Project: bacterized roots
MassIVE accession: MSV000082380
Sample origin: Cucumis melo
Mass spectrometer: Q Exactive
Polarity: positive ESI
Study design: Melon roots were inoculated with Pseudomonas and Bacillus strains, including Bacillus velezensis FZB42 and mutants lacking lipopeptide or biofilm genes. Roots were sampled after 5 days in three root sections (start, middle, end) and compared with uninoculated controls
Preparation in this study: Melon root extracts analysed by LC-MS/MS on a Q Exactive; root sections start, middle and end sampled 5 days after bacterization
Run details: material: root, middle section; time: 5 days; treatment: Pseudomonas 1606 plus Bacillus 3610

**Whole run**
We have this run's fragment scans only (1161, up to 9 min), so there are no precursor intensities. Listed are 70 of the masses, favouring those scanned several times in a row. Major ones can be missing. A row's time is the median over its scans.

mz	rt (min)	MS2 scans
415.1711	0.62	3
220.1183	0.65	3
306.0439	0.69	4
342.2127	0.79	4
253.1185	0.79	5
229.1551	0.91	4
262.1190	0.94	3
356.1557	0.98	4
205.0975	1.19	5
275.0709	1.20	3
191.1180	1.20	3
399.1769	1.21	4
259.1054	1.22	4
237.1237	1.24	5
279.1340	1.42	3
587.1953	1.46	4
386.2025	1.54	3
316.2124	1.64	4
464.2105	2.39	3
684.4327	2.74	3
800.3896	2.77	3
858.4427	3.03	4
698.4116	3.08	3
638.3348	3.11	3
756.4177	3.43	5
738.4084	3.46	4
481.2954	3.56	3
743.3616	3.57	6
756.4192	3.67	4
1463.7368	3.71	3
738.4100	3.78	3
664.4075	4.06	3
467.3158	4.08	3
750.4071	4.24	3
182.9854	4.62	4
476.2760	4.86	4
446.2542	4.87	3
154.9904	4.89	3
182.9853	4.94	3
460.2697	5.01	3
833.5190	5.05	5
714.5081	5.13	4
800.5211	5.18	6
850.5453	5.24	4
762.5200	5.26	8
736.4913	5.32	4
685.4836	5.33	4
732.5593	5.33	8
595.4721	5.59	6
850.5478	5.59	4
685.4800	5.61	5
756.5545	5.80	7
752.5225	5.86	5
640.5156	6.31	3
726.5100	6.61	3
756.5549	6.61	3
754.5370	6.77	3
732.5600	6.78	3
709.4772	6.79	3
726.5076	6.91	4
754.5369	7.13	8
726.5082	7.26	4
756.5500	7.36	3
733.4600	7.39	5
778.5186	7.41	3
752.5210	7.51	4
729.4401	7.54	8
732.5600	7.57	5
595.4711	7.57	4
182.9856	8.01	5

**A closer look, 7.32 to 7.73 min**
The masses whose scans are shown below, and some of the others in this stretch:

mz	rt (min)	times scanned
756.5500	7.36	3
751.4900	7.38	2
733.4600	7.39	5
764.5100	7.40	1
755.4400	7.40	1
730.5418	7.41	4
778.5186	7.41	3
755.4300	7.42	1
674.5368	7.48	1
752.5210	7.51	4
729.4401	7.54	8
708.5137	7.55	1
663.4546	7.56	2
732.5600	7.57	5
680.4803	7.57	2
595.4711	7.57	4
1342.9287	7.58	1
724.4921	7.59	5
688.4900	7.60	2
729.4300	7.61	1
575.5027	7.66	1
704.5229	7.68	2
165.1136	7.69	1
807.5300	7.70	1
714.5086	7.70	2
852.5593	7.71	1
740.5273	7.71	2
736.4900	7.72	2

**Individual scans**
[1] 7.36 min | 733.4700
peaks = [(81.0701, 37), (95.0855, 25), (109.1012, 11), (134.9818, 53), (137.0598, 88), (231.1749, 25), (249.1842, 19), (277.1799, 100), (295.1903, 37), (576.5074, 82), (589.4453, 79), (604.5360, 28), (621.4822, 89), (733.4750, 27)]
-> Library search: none. No formula scored well. Low-mass fragments fit 109.1012 C8H13+, 95.0855 C7H11+, 81.0701 C6H9+.

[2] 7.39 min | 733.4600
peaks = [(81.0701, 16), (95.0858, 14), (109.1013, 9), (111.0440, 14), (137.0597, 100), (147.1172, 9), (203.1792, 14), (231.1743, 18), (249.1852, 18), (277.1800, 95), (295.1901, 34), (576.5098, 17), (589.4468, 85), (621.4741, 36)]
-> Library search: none. No formula scored well. Low-mass fragments fit 147.1172 C11H15+, 111.0440 C6H7O2+, 109.1013 C8H13+, 95.0858 C7H11+, 81.0701 C6H9+.

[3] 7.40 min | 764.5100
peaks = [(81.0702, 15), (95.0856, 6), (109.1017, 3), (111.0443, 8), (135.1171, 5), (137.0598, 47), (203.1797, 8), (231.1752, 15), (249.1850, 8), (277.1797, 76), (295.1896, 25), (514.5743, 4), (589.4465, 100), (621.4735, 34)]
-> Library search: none. No formula scored well. Low-mass fragments fit 135.1171 C10H15+, 111.0443 C6H7O2+, 95.0856 C7H11+, 81.0702 C6H9+.

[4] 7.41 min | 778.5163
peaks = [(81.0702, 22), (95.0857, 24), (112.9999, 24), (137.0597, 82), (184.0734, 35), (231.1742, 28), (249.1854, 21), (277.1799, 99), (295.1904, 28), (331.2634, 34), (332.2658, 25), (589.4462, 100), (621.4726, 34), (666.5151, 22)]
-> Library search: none. No formula scored well. Low-mass fragments fit 95.0857 C7H11+, 81.0702 C6H9+.

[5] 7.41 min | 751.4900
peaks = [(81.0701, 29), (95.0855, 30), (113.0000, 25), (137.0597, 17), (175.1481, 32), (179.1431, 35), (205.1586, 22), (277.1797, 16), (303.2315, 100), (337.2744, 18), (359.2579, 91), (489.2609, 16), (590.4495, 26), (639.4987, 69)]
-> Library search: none. Formula candidates: C44H67N2O8+ 0.15. Low-mass fragments fit 95.0855 C7H11+, 81.0701 C6H9+.

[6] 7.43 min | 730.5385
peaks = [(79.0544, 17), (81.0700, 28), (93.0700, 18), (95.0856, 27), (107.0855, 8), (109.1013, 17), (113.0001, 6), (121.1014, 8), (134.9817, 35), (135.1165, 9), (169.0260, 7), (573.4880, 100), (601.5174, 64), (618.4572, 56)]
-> Tentative composition C40H77NO8P+. (p = 0.77).
Annotated peaks:
79.0544 C6H7+
81.0700 C6H9+
93.0700 C7H9+
95.0856 C7H11+
107.0855 C8H11+
109.1013 C8H13+
113.0001 CH6O4P+
121.1014 C9H13+
135.1165 C10H15+
169.0260 C4H10O5P+
573.4880 C37H65O4+
601.5174 C39H69O4+

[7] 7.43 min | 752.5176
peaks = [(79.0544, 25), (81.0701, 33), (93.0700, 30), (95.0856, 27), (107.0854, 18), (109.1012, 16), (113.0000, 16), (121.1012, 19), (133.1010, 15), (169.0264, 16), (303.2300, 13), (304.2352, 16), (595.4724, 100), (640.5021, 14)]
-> Tentative composition C40H76NNaO8P+. Another ion of the same compound would help confirm this. (p = 0.51).
Annotated peaks:
79.0544 C6H7+
81.0701 C6H9+
93.0700 C7H9+
95.0856 C7H11+
107.0854 C8H11+
109.1012 C8H13+
121.1012 C9H13+
133.1010 C10H13+
303.2300 C18H32NaO2+
640.5021 C35H72NNaO5P+

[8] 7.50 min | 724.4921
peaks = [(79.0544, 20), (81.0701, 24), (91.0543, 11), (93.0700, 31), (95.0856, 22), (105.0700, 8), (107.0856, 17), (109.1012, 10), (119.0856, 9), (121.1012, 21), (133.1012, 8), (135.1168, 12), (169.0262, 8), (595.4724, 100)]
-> Tentative composition C40H71NO8P+. (p = 0.86).
Annotated peaks:
79.0544 C6H7+
81.0701 C6H9+
91.0543 C7H7+
93.0700 C7H9+
95.0856 C7H11+
105.0700 C8H9+
107.0856 C8H11+
109.1012 C8H13+
119.0856 C9H11+
121.1012 C9H13+
133.1012 C10H13+
135.1168 C10H15+
169.0262 C4H10O5P+

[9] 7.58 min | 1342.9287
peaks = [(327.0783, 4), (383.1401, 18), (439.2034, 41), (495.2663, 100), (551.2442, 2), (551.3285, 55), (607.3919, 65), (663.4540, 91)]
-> Tentative composition C84H130NO8P2+. Another ion of the same compound would help confirm this. Much of the strong signal is not assigned to this ion.

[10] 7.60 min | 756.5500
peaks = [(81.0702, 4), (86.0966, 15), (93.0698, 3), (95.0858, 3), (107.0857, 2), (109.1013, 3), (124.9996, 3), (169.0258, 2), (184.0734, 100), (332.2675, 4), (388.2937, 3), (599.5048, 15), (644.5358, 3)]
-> C42H79NO8P+; most likely C42H78NO8P as [M+H]+. No structure assigned. (p = 0.94).
Annotated peaks:
86.0966 C5H12N+
184.0734 C5H15NO4P+
599.5048 C39H67O4+

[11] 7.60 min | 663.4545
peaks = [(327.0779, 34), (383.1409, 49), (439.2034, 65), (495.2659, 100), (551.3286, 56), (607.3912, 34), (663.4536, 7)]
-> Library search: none. Formula candidates: C42H64O4P+ 0.69. The first would be C42H63O4P as [M+H]+. If C42H64O4P+: peaks explained: 607.3912 C38H56O4P+, 551.3286 C34H48O4P+, 495.2659 C30H40O4P+, 439.2034 C26H32O4P+, 383.1409 C22H24O4P+, 327.0779 C18H16O4P+. Precursor loses C4H8 to 607.3912.

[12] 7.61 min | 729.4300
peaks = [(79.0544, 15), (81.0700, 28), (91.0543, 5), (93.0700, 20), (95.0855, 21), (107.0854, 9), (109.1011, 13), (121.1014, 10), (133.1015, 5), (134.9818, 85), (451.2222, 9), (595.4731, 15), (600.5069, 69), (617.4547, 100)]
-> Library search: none. No formula scored well. Low-mass fragments fit 121.1014 C9H13+, 109.1011 C8H13+, 107.0854 C8H11+, 95.0855 C7H11+, 93.0700 C7H9+, 81.0700 C6H9+, 79.0544 C6H7+.

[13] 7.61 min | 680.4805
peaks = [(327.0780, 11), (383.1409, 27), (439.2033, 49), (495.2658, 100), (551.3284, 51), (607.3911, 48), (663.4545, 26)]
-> Likely Tris(2,4-di-tert-butylphenyl)phosphate, CC(C)(C)c1ccc(OP(=O)(Oc2ccc(C(C)(C)C)cc2C(C)(C)C)Oc2ccc(C(C)(C)C)cc2C(C)(C)C)c(C(C)(C)C)c1 (C42H63O4P, [M+NH4]+). (p = 0.84).
Annotated peaks:
327.0780 C18H16O4P+
383.1409 C22H24O4P+
439.2033 C26H32O4P+
495.2658 C30H40O4P+
551.3284 C34H48O4P+
607.3911 C38H56O4P+
663.4545 C42H64O4P+
Chance of each structure for C42H63O4P [M+NH4]+:
Tris(2,4-di-tert-butylphenyl)phosphate, CC(C)(C)c1ccc(OP(=O)(Oc2ccc(C(C)(C)C)cc2C(C)(C)C)Oc2ccc(C(C)(C)C)cc2C(C)(C)C)c(C(C)(C)C)c1: 0.84
not listed: 0.16

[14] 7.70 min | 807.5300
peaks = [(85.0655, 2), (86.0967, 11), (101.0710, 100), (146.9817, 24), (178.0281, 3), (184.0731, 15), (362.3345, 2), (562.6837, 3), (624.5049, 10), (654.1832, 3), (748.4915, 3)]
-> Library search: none. No formula scored well. Low-mass fragments fit 101.0710 C4H9N2O+, 86.0967 C5H12N+.

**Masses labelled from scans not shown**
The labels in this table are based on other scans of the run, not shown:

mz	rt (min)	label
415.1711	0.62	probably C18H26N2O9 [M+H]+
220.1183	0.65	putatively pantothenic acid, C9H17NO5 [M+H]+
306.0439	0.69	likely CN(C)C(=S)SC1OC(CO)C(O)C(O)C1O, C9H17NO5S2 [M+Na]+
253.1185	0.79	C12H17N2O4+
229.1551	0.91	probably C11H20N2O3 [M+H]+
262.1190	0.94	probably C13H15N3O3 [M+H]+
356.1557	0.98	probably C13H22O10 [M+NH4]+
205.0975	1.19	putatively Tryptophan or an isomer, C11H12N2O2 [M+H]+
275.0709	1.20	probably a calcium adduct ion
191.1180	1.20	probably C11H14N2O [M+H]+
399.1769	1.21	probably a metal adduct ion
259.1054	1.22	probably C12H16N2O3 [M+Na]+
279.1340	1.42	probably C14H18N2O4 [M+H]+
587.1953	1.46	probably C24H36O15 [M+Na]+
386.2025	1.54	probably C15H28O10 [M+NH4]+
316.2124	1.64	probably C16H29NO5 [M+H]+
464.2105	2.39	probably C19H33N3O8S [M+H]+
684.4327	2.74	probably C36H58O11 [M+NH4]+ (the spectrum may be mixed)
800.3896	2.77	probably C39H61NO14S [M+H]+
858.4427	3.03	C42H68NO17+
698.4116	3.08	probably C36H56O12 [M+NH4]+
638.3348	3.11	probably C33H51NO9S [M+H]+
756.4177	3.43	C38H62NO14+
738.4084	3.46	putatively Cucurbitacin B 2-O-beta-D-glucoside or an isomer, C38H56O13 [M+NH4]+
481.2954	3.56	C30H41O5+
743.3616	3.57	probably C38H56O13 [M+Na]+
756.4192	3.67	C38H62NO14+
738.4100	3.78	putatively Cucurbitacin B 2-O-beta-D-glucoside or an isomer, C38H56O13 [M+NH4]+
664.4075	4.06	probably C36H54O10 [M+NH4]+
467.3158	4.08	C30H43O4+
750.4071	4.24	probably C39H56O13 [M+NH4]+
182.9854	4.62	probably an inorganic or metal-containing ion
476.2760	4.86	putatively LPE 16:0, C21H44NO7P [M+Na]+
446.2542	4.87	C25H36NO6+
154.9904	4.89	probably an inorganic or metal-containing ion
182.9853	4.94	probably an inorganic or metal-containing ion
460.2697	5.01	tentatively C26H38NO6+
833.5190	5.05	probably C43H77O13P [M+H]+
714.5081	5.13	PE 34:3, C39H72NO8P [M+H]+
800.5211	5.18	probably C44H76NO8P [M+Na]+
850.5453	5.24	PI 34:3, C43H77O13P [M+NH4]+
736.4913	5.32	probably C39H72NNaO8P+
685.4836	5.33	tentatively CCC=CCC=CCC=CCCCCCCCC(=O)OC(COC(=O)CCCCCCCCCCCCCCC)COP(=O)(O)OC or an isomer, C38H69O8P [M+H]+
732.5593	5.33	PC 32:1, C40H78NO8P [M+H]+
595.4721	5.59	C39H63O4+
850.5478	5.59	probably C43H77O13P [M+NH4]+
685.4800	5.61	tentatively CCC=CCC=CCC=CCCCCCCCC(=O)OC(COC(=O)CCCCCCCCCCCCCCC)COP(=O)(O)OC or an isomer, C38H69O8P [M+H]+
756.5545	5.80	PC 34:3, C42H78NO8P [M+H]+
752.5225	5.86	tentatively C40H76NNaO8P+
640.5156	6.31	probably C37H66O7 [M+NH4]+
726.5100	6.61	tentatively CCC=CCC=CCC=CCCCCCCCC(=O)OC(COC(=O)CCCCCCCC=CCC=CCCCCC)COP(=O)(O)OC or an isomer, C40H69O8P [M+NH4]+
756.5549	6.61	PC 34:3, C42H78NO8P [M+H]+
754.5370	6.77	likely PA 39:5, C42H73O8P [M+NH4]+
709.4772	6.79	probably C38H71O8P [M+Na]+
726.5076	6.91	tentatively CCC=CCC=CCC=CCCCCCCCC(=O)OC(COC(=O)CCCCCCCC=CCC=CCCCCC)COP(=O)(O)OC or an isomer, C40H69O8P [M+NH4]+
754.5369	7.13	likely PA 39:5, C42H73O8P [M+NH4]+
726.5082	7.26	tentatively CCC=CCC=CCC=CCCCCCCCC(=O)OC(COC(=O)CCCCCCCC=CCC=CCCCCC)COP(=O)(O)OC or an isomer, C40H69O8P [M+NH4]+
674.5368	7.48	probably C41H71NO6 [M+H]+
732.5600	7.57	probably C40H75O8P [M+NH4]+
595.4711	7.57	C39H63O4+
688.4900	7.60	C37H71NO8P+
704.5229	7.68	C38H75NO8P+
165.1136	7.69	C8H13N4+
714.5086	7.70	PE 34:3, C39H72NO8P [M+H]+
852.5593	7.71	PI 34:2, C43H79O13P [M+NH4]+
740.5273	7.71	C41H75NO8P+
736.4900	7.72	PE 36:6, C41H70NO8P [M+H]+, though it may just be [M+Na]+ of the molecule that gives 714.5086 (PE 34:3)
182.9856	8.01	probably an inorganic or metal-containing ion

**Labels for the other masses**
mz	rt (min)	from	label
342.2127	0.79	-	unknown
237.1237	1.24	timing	probably [M+H]+ of the molecule that gives 259.1054 (C12H16N2O3)
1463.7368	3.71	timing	probably [2M+Na]+ of the molecule that gives 738.4100 (putatively Cucurbitacin B 2-O-beta-D-glucoside or an isomer)
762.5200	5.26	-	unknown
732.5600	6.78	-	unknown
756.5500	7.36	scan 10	probably C42H78NO8P [M+H]+
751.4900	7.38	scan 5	unknown
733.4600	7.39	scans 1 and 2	unknown
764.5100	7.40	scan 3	unknown
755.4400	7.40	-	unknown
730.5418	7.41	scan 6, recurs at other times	tentatively C40H77NO8P+ (perhaps background, or a peak's tail)
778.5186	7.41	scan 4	unknown
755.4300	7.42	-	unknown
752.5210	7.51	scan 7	tentatively C40H76NNaO8P+
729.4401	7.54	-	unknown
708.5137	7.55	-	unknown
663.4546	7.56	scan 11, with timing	probably [M+H]+ of the molecule that gives 680.4803 (likely Tris(2,4-di-tert-butylphenyl)phosphate), usually a lab contaminant
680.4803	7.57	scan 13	likely Tris(2,4-di-tert-butylphenyl)phosphate, C42H63O4P [M+NH4]+, usually a lab contaminant
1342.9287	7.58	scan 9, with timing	probably [2M+NH4]+ of the molecule that gives 680.4803 (likely Tris(2,4-di-tert-butylphenyl)phosphate), usually a lab contaminant
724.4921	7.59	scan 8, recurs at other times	tentatively C40H71NO8P+ (perhaps background, or a peak's tail)
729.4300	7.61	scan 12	unknown
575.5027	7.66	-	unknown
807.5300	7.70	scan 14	unknown

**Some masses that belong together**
- At 1.22 min, 2 masses probably come from one molecule, C12H16N2O3: 259.1054 [M+Na]+ and 237.1237 [M+H]+.
- At 3.78 min, 2 masses probably come from one molecule, putatively Cucurbitacin B 2-O-beta-D-glucoside or an isomer (C38H56O13): 738.4100 [M+NH4]+ and 1463.7368 [2M+Na]+.
- At 7.57 min, 3 masses probably come from one molecule, likely Tris(2,4-di-tert-butylphenyl)phosphate (C42H63O4P), usually a lab contaminant: 680.4803 [M+NH4]+, 663.4546 [M+H]+ and 1342.9287 [2M+NH4]+.